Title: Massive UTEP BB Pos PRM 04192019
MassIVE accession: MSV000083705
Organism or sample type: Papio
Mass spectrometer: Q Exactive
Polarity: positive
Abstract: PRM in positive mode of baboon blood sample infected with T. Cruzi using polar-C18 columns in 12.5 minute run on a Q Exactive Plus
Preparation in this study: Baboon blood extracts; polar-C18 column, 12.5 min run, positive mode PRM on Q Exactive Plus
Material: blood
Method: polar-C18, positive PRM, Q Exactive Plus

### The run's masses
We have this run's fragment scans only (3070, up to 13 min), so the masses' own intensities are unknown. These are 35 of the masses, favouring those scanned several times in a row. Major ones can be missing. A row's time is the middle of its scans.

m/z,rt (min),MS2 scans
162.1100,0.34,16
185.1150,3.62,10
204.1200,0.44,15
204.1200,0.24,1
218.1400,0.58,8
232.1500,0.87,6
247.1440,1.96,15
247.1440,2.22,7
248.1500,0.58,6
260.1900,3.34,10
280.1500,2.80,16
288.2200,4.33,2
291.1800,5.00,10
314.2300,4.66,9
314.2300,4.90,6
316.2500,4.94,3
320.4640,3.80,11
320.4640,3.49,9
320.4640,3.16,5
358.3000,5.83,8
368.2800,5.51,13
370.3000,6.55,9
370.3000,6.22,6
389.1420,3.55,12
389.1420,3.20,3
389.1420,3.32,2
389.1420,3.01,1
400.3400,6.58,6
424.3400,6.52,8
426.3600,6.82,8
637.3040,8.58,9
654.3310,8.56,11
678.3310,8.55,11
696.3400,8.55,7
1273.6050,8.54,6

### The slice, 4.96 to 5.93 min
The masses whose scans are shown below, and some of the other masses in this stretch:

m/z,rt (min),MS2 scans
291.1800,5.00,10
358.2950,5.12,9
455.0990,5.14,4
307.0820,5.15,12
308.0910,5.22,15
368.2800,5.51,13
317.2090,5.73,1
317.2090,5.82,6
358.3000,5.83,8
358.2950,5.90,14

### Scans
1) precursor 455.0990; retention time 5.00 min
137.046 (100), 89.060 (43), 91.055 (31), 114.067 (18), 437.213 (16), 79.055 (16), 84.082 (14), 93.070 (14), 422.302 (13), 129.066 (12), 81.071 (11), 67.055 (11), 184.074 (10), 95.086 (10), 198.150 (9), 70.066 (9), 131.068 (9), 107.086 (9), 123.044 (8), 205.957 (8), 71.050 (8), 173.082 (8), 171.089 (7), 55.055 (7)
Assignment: Low-mass fragments fit 107.086 C8H11+, 95.086 C7H11+, 93.070 C7H9+, 91.055 C7H7+, 89.060 C4H9O2+, 84.082 C5H10N+, 81.071 C6H9+, 79.055 C6H7+, 71.050 C4H7O+, 70.066 C4H8N+, 67.055 C5H7+, 55.055 C4H7+. Possible markers: 91.055 (benzyl or tropylium), 89.060 (polyethylene glycol unit). No formula scored well. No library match.

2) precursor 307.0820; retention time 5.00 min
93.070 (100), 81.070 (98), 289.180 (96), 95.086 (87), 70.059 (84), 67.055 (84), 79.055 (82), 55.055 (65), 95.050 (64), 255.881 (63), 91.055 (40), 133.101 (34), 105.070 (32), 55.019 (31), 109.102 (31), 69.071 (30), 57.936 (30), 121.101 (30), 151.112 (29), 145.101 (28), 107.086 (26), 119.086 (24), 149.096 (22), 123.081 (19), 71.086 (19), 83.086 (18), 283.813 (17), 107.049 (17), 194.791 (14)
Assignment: Tentative composition C15H15O7+. This spectrum alone may not be enough to confirm it. Confidence 0.64.
Assigned peaks: m/z 145.101 C11H13+ (C4H2O7 lost); m/z 123.081 C8H11O+ (C7H4O6 lost); m/z 119.086 C9H11+ (C6H4O7 lost); m/z 107.086 C8H11+ (C7H4O7 lost); m/z 107.049 C7H7O+; m/z 105.070 C8H9+; m/z 95.086 C7H11+; m/z 95.050 C6H7O+; m/z 93.070 C7H9+; m/z 91.055 C7H7+; m/z 81.070 C6H9+; m/z 79.055 C6H7+; m/z 69.071 C5H9+; m/z 67.055 C5H7+; m/z 55.055 C4H7+; m/z 55.019 C3H3O+

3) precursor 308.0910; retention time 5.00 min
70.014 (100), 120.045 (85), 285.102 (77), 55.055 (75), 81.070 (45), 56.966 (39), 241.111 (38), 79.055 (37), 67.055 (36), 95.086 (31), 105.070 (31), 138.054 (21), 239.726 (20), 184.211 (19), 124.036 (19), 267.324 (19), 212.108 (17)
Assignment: Low-mass fragments fit 105.070 C8H9+, 95.086 C7H11+, 81.070 C6H9+, 79.055 C6H7+, 67.055 C5H7+, 55.055 C4H7+. No formula scored well. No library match.

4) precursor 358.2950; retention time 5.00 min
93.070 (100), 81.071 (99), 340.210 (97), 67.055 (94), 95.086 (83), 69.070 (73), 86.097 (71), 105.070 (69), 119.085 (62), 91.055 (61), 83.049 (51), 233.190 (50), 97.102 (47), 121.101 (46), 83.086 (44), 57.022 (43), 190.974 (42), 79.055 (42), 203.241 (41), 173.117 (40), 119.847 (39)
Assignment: Tentative composition C20H40NO4+. Confidence 0.64.
Assigned peaks: m/z 173.117 C9H17O3+ (C11H23NO lost); m/z 121.101 C9H13+; m/z 119.085 C9H11+; m/z 105.070 C8H9+; m/z 97.102 C7H13+; m/z 95.086 C7H11+; m/z 93.070 C7H9+; m/z 91.055 C7H7+; m/z 83.086 C6H11+; m/z 83.049 C5H7O+; m/z 81.071 C6H9+; m/z 79.055 C6H7+; m/z 69.070 C5H9+; m/z 67.055 C5H7+

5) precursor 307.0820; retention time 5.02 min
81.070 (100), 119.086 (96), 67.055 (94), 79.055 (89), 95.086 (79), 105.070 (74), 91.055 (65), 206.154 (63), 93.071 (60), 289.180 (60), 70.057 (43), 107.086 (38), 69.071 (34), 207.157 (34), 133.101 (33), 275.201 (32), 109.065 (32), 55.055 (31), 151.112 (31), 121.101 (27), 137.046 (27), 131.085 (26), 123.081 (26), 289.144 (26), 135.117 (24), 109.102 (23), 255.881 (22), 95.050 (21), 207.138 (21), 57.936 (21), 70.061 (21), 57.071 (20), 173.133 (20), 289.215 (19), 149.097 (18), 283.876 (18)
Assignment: Formula candidates: C15H15O7+, score 0.53. Assuming C15H15O7+: fragment formulas: 137.046 C4H9O5+, 131.085 C10H11+, 123.081 C8H11O+, 119.086 C9H11+, 109.065 C7H9O+, 107.086 C8H11+, 105.070 C8H9+, 95.086 C7H11+, 95.050 C6H7O+, 93.071 C7H9+, 91.055 C7H7+, 81.070 C6H9+, 79.055 C6H7+, 69.071 C5H9+, 67.055 C5H7+, 57.071 C4H9+, 55.055 C4H7+. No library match.

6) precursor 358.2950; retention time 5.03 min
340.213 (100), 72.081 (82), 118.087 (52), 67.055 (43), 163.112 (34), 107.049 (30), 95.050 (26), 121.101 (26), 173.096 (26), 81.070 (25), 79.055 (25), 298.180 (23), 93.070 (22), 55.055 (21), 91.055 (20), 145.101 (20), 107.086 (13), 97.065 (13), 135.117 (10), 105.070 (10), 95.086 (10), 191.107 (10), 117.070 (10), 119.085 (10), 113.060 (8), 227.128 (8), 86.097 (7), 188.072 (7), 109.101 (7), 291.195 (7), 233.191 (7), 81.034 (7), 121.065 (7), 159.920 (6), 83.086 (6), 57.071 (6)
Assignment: Tentative composition C20H40NO4+. A better scan would help confirm this. Confidence 0.84.
Assigned peaks: m/z 191.107 C12H15O2+; m/z 173.096 C12H13O+; m/z 163.112 C11H15O+; m/z 145.101 C11H13+; m/z 135.117 C10H15+; m/z 121.101 C9H13+; m/z 121.065 C8H9O+; m/z 119.085 C9H11+; m/z 117.070 C9H9+; m/z 113.060 C6H9O2+; m/z 109.101 C8H13+; m/z 107.086 C8H11+; m/z 107.049 C7H7O+; m/z 105.070 C8H9+; m/z 97.065 C6H9O+; m/z 95.086 C7H11+; m/z 95.050 C6H7O+; m/z 93.070 C7H9+; m/z 91.055 C7H7+; m/z 83.086 C6H11+; m/z 81.070 C6H9+; m/z 81.034 C5H5O+; m/z 79.055 C6H7+; m/z 67.055 C5H7+; m/z 57.071 C4H9+; m/z 55.055 C4H7+

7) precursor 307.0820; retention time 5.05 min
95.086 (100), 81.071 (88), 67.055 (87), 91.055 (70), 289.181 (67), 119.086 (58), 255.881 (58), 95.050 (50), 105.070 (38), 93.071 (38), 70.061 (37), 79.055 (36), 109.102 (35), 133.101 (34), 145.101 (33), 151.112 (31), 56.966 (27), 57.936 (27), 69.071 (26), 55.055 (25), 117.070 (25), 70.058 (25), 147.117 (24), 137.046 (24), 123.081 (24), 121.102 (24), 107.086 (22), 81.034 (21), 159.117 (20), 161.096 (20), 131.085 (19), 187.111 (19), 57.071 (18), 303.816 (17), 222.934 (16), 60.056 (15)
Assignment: Formula candidates: C15H15O7+, score 0.53. Assuming C15H15O7+: assigned product ions: 161.096 C11H13O+, 145.101 C11H13+, 137.046 C4H9O5+, 131.085 C10H11+, 123.081 C8H11O+, 119.086 C9H11+, 117.070 C9H9+, 107.086 C8H11+, 105.070 C8H9+, 95.086 C7H11+, 95.050 C6H7O+, 93.071 C7H9+, 91.055 C7H7+, 81.071 C6H9+, 81.034 C5H5O+, 79.055 C6H7+, 69.071 C5H9+, 67.055 C5H7+, 57.071 C4H9+, 55.055 C4H7+. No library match.

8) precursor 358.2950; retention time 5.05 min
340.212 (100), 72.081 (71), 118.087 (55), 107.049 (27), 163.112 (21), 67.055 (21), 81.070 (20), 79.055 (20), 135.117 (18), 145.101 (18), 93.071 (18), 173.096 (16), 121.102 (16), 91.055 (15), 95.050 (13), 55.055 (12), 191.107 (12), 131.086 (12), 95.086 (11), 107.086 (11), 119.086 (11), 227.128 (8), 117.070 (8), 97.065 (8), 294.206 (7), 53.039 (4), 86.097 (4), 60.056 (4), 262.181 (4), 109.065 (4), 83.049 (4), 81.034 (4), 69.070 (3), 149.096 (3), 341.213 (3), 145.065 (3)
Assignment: Tentative composition C20H40NO4+. A better scan would help confirm this. Confidence 0.85.
Assigned peaks: m/z 191.107 C12H15O2+; m/z 173.096 C12H13O+; m/z 163.112 C11H15O+; m/z 145.101 C11H13+; m/z 135.117 C10H15+; m/z 131.086 C10H11+; m/z 121.102 C9H13+; m/z 119.086 C9H11+; m/z 118.087 C5H12NO2+; m/z 117.070 C9H9+; m/z 109.065 C7H9O+; m/z 107.086 C8H11+; m/z 107.049 C7H7O+; m/z 97.065 C6H9O+; m/z 95.086 C7H11+; m/z 95.050 C6H7O+; m/z 93.071 C7H9+; m/z 91.055 C7H7+; m/z 86.097 C5H12N+; m/z 81.070 C6H9+; m/z 79.055 C6H7+; m/z 72.081 C4H10N+; m/z 67.055 C5H7+; m/z 55.055 C4H7+; m/z 53.039 C4H5+

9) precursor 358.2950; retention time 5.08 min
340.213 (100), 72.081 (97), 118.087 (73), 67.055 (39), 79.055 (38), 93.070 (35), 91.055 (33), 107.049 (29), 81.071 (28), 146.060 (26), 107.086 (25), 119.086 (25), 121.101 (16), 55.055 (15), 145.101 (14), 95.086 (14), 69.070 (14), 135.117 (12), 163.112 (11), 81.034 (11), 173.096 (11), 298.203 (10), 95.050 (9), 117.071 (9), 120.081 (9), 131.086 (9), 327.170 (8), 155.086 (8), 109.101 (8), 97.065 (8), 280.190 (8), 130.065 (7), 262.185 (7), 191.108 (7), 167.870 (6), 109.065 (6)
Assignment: Tentative composition C20H40NO4+. A better scan would help confirm this. Confidence 0.77.
Assigned peaks: m/z 191.108 C12H15O2+; m/z 173.096 C12H13O+; m/z 163.112 C11H15O+; m/z 155.086 C12H11+; m/z 145.101 C11H13+; m/z 135.117 C10H15+; m/z 131.086 C10H11+; m/z 121.101 C9H13+; m/z 119.086 C9H11+; m/z 117.071 C9H9+; m/z 109.101 C8H13+; m/z 109.065 C7H9O+; m/z 107.086 C8H11+; m/z 107.049 C7H7O+; m/z 97.065 C6H9O+; m/z 95.086 C7H11+; m/z 95.050 C6H7O+; m/z 93.070 C7H9+; m/z 91.055 C7H7+; m/z 81.071 C6H9+; m/z 81.034 C5H5O+; m/z 79.055 C6H7+; m/z 69.070 C5H9+; m/z 67.055 C5H7+; m/z 55.055 C4H7+

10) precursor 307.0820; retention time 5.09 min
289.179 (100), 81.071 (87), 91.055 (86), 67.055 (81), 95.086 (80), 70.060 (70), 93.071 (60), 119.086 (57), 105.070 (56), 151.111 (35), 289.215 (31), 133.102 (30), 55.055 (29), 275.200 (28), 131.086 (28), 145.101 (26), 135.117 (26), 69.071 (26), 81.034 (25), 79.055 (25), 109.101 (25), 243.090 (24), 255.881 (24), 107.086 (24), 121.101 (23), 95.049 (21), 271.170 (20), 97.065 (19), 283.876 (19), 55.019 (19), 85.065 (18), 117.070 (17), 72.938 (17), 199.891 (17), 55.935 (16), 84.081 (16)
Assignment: Low-mass fragments fit 135.117 C10H15+, 133.102 C10H13+, 131.086 C10H11+, 121.101 C9H13+, 119.086 C9H11+, 117.070 C9H9+, 109.101 C8H13+, 107.086 C8H11+, 105.070 C8H9+, 95.086 C7H11+, 93.071 C7H9+, 91.055 C7H7+, 84.081 C5H10N+, 81.071 C6H9+, 79.055 C6H7+, 69.071 C5H9+, 67.055 C5H7+, 55.055 C4H7+, 55.019 C3H3O+. Possible markers: 91.055 (benzyl or tropylium), 84.081 (lysine or pipecolate immonium). No formula scored well. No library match.

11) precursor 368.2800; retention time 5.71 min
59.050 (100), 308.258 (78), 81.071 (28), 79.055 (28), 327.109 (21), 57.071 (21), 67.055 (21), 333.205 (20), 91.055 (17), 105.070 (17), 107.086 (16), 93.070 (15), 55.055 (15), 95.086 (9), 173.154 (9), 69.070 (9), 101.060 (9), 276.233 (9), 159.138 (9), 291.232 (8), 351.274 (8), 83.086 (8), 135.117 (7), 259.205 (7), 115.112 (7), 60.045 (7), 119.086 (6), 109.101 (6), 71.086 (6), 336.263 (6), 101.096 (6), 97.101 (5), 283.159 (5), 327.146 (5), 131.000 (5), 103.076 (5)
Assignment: Ion formula C21H38NO4+; adduct and structure open. Confidence 0.99.
Assigned peaks: m/z 308.258 C19H34NO2+ (C2H4O2 lost); m/z 291.232 C19H31O2+ (C2H7NO2 lost); m/z 276.233 C18H30NO+ (C3H8O3 lost); m/z 259.205 C18H27O+; m/z 173.154 C10H21O2+ (C11H17NO2 lost); m/z 159.138 C9H19O2+; m/z 135.117 C10H15+; m/z 119.086 C9H11+; m/z 115.112 C7H15O+; m/z 109.101 C8H13+; m/z 107.086 C8H11+; m/z 105.070 C8H9+; m/z 103.076 C5H11O2+; m/z 101.096 C6H13O+; m/z 101.060 C5H9O2+; m/z 97.101 C7H13+; m/z 95.086 C7H11+; m/z 93.070 C7H9+; m/z 91.055 C7H7+; m/z 83.086 C6H11+; m/z 81.071 C6H9+; m/z 79.055 C6H7+; m/z 71.086 C5H11+; m/z 69.070 C5H9+; m/z 67.055 C5H7+; m/z 60.045 C2H6NO+; m/z 59.050 C3H7O+; m/z 57.071 C4H9+; m/z 55.055 C4H7+

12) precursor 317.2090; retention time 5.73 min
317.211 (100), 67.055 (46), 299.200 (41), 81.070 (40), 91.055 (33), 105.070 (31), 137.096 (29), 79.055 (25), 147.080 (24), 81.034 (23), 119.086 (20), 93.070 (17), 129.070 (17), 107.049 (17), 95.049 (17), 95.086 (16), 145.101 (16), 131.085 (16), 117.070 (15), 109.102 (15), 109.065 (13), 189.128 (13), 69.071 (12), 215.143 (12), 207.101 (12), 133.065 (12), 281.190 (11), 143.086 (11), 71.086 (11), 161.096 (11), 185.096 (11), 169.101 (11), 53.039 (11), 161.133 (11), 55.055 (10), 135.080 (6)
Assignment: Ion formula C20H29O3+; adduct and structure open. Confidence 1.00.
Assigned peaks: m/z 317.211 precursor; m/z 299.200 C20H27O2+ (H2O lost); m/z 281.190 C20H25O+ (2 H2O lost); m/z 215.143 C15H19O+ (C5H10O2 lost); m/z 207.101 C12H15O3+ (C8H14 lost); m/z 189.128 C13H17O+ (C7H12O2 lost); m/z 185.096 C13H13O+ (C7H16O2 lost); m/z 169.101 C13H13+ (C7H16O3 lost); m/z 161.133 C12H17+ (C8H12O3 lost); m/z 161.096 C11H13O+ (C9H16O2 lost); m/z 147.080 C10H11O+ (C10H18O2 lost); m/z 145.101 C11H13+ (C9H16O3 lost); m/z 143.086 C11H11+ (C9H18O3 lost); m/z 137.096 C9H13O+ (C11H16O2 lost); m/z 135.080 C9H11O+ (C11H18O2 lost); m/z 133.065 C9H9O+ (C11H20O2 lost); m/z 131.085 C10H11+ (C10H18O3 lost); m/z 129.070 C10H9+ (C10H20O3 lost); m/z 119.086 C9H11+ (C11H18O3 lost); m/z 117.070 C9H9+; m/z 109.102 C8H13+; m/z 109.065 C7H9O+; m/z 107.049 C7H7O+; m/z 105.070 C8H9+; m/z 95.086 C7H11+; m/z 95.049 C6H7O+; m/z 93.070 C7H9+; m/z 91.055 C7H7+; m/z 81.070 C6H9+; m/z 81.034 C5H5O+; m/z 79.055 C6H7+; m/z 71.086 C5H11+; m/z 69.071 C5H9+; m/z 67.055 C5H7+; m/z 55.055 C4H7+; m/z 53.039 C4H5+

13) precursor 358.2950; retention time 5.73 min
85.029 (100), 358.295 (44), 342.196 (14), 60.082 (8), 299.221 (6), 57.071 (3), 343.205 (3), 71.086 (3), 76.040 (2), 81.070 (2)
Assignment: Fragments are those of a acylcarnitine. Mass fits CAR 13:0, C20H39NO4, as [M+H]+. The spectrum gives chain length, not branching or attachment site.
Assigned peaks: m/z 358.295 precursor; m/z 299.221 C17H31O4+ (C3H9N lost); m/z 85.029 C4H5O2+; m/z 60.082 C3H10N+

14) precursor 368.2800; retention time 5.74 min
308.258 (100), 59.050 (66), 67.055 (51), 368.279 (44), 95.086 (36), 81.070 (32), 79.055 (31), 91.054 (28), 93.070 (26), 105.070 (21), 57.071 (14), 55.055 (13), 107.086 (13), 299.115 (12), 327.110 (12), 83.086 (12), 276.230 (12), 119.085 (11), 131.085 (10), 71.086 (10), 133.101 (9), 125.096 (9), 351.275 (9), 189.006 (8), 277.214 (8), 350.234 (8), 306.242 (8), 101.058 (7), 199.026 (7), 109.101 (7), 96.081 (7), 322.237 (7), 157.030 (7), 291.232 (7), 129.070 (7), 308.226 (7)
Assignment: Ion formula C21H38NO4+; adduct and structure open. Confidence 0.96.
Assigned peaks: m/z 368.279 precursor; m/z 322.237 C19H32NO3+ (C2H6O lost); m/z 308.258 C19H34NO2+ (C2H4O2 lost); m/z 308.226 C18H30NO3+ (C3H8O lost); m/z 306.242 C19H32NO2+ (C2H6O2 lost); m/z 291.232 C19H31O2+ (C2H7NO2 lost); m/z 133.101 C10H13+; m/z 131.085 C10H11+; m/z 129.070 C10H9+; m/z 125.096 C8H13O+; m/z 119.085 C9H11+; m/z 109.101 C8H13+; m/z 107.086 C8H11+; m/z 105.070 C8H9+; m/z 96.081 C6H10N+; m/z 95.086 C7H11+; m/z 93.070 C7H9+; m/z 91.054 C7H7+; m/z 83.086 C6H11+; m/z 81.070 C6H9+; m/z 79.055 C6H7+; m/z 71.086 C5H11+; m/z 67.055 C5H7+; m/z 59.050 C3H7O+; m/z 57.071 C4H9+; m/z 55.055 C4H7+

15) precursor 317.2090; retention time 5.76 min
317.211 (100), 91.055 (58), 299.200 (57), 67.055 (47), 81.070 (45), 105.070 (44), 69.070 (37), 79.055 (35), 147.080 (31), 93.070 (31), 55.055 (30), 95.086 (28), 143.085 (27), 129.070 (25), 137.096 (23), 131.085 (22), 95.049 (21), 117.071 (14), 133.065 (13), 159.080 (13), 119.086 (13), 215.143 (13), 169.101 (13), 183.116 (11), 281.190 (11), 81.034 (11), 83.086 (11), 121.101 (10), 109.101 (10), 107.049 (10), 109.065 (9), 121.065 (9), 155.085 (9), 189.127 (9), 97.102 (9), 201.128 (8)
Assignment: Ion formula C20H29O3+; adduct and structure open. Confidence 1.00.
Assigned peaks: m/z 317.211 precursor; m/z 299.200 C20H27O2+ (H2O lost); m/z 281.190 C20H25O+ (2 H2O lost); m/z 215.143 C15H19O+ (C5H10O2 lost); m/z 201.128 C14H17O+ (C6H12O2 lost); m/z 189.127 C13H17O+ (C7H12O2 lost); m/z 183.116 C14H15+ (C6H14O3 lost); m/z 169.101 C13H13+ (C7H16O3 lost); m/z 159.080 C11H11O+ (C9H18O2 lost); m/z 155.085 C12H11+ (C8H18O3 lost); m/z 147.080 C10H11O+ (C10H18O2 lost); m/z 143.085 C11H11+ (C9H18O3 lost); m/z 137.096 C9H13O+ (C11H16O2 lost); m/z 133.065 C9H9O+ (C11H20O2 lost); m/z 131.085 C10H11+ (C10H18O3 lost); m/z 129.070 C10H9+ (C10H20O3 lost); m/z 121.101 C9H13+ (C11H16O3 lost); m/z 121.065 C8H9O+ (C12H20O2 lost); m/z 119.086 C9H11+ (C11H18O3 lost); m/z 117.071 C9H9+; m/z 109.101 C8H13+; m/z 109.065 C7H9O+; m/z 107.049 C7H7O+; m/z 105.070 C8H9+; m/z 97.102 C7H13+; m/z 95.086 C7H11+; m/z 95.049 C6H7O+; m/z 93.070 C7H9+; m/z 91.055 C7H7+; m/z 83.086 C6H11+; m/z 81.070 C6H9+; m/z 81.034 C5H5O+; m/z 79.055 C6H7+; m/z 69.070 C5H9+; m/z 67.055 C5H7+; m/z 55.055 C4H7+

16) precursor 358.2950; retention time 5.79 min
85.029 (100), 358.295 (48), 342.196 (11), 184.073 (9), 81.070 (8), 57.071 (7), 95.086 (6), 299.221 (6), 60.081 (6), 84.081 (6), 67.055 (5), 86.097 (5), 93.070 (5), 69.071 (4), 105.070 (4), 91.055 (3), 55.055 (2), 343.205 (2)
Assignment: Fragments are those of a acylcarnitine. Mass fits CAR 13:0, C20H39NO4, as [M+H]+.
Assigned peaks: m/z 358.295 precursor; m/z 299.221 C17H31O4+ (C3H9N lost); m/z 95.086 C7H11+; m/z 93.070 C7H9+; m/z 86.097 C5H12N+; m/z 85.029 C4H5O2+; m/z 84.081 C5H10N+; m/z 81.070 C6H9+; m/z 67.055 C5H7+; m/z 60.081 C3H10N+; m/z 57.071 C4H9+

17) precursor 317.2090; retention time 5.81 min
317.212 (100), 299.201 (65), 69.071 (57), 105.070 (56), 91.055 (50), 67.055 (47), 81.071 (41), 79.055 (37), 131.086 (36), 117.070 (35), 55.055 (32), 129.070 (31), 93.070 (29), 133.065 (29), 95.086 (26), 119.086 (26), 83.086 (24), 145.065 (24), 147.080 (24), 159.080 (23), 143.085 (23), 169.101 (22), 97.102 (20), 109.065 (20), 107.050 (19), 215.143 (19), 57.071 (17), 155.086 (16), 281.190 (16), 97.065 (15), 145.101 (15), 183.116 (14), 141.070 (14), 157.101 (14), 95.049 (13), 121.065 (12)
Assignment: Ion formula C20H29O3+; adduct and structure open. Confidence 1.00.
Assigned peaks: m/z 317.212 precursor; m/z 299.201 C20H27O2+ (H2O lost); m/z 281.190 C20H25O+ (2 H2O lost); m/z 215.143 C15H19O+ (C5H10O2 lost); m/z 183.116 C14H15+ (C6H14O3 lost); m/z 169.101 C13H13+ (C7H16O3 lost); m/z 159.080 C11H11O+ (C9H18O2 lost); m/z 157.101 C12H13+ (C8H16O3 lost); m/z 155.086 C12H11+ (C8H18O3 lost); m/z 147.080 C10H11O+ (C10H18O2 lost); m/z 145.101 C11H13+ (C9H16O3 lost); m/z 145.065 C10H9O+ (C10H20O2 lost); m/z 143.085 C11H11+ (C9H18O3 lost); m/z 141.070 C11H9+ (C9H20O3 lost); m/z 133.065 C9H9O+ (C11H20O2 lost); m/z 131.086 C10H11+ (C10H18O3 lost); m/z 129.070 C10H9+ (C10H20O3 lost); m/z 121.065 C8H9O+ (C12H20O2 lost); m/z 119.086 C9H11+ (C11H18O3 lost); m/z 117.070 C9H9+; m/z 109.065 C7H9O+; m/z 107.050 C7H7O+; m/z 105.070 C8H9+; m/z 97.102 C7H13+; m/z 97.065 C6H9O+; m/z 95.086 C7H11+; m/z 95.049 C6H7O+; m/z 93.070 C7H9+; m/z 91.055 C7H7+; m/z 83.086 C6H11+; m/z 81.071 C6H9+; m/z 79.055 C6H7+; m/z 69.071 C5H9+; m/z 67.055 C5H7+; m/z 57.071 C4H9+; m/z 55.055 C4H7+

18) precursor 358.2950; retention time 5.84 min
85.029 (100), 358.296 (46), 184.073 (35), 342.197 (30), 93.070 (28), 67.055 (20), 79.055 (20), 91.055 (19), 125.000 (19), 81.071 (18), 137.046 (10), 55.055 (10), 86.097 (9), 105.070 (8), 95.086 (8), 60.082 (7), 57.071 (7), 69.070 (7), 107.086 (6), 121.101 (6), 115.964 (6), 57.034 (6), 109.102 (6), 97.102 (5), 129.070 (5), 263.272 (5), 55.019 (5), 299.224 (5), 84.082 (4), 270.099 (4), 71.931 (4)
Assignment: CAR 13:0, C20H39NO4, [M+H]+; acylcarnitine by its class-specific fragments. Branching and the place of the chain on the backbone are not determined.
Assigned peaks: m/z 358.296 precursor; m/z 299.224 C17H31O4+ (C3H9N lost); m/z 263.272 C19H35+ (CH5NO4 lost); m/z 129.070 C10H9+; m/z 121.101 C9H13+; m/z 109.102 C8H13+; m/z 107.086 C8H11+; m/z 105.070 C8H9+; m/z 97.102 C7H13+; m/z 95.086 C7H11+; m/z 93.070 C7H9+; m/z 91.055 C7H7+; m/z 86.097 C5H12N+; m/z 85.029 C4H5O2+; m/z 84.082 C5H10N+; m/z 81.071 C6H9+; m/z 79.055 C6H7+; m/z 69.070 C5H9+; m/z 67.055 C5H7+; m/z 60.082 C3H10N+; m/z 57.071 C4H9+; m/z 57.034 C3H5O+; m/z 55.055 C4H7+; m/z 55.019 C3H3O+

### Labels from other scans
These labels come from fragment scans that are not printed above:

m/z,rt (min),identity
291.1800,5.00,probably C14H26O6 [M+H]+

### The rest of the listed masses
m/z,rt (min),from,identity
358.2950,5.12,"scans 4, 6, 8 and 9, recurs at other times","tentatively C20H40NO4+ (perhaps background, or a peak's tail)"
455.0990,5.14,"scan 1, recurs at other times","not assigned (perhaps background, or a peak's tail)"
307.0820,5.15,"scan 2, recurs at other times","tentatively C15H15O7+ (perhaps background, or a peak's tail)"
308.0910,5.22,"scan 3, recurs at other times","not assigned (perhaps background, or a peak's tail)"
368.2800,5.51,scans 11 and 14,C21H38NO4+
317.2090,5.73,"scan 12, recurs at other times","C20H29O3+ (perhaps background, or a peak's tail)"
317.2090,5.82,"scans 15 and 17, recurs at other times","C20H29O3+ (perhaps background, or a peak's tail)"
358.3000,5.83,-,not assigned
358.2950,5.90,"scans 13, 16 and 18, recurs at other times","CAR 13:0, C20H39NO4 [M+H]+ (perhaps background, or a peak's tail)"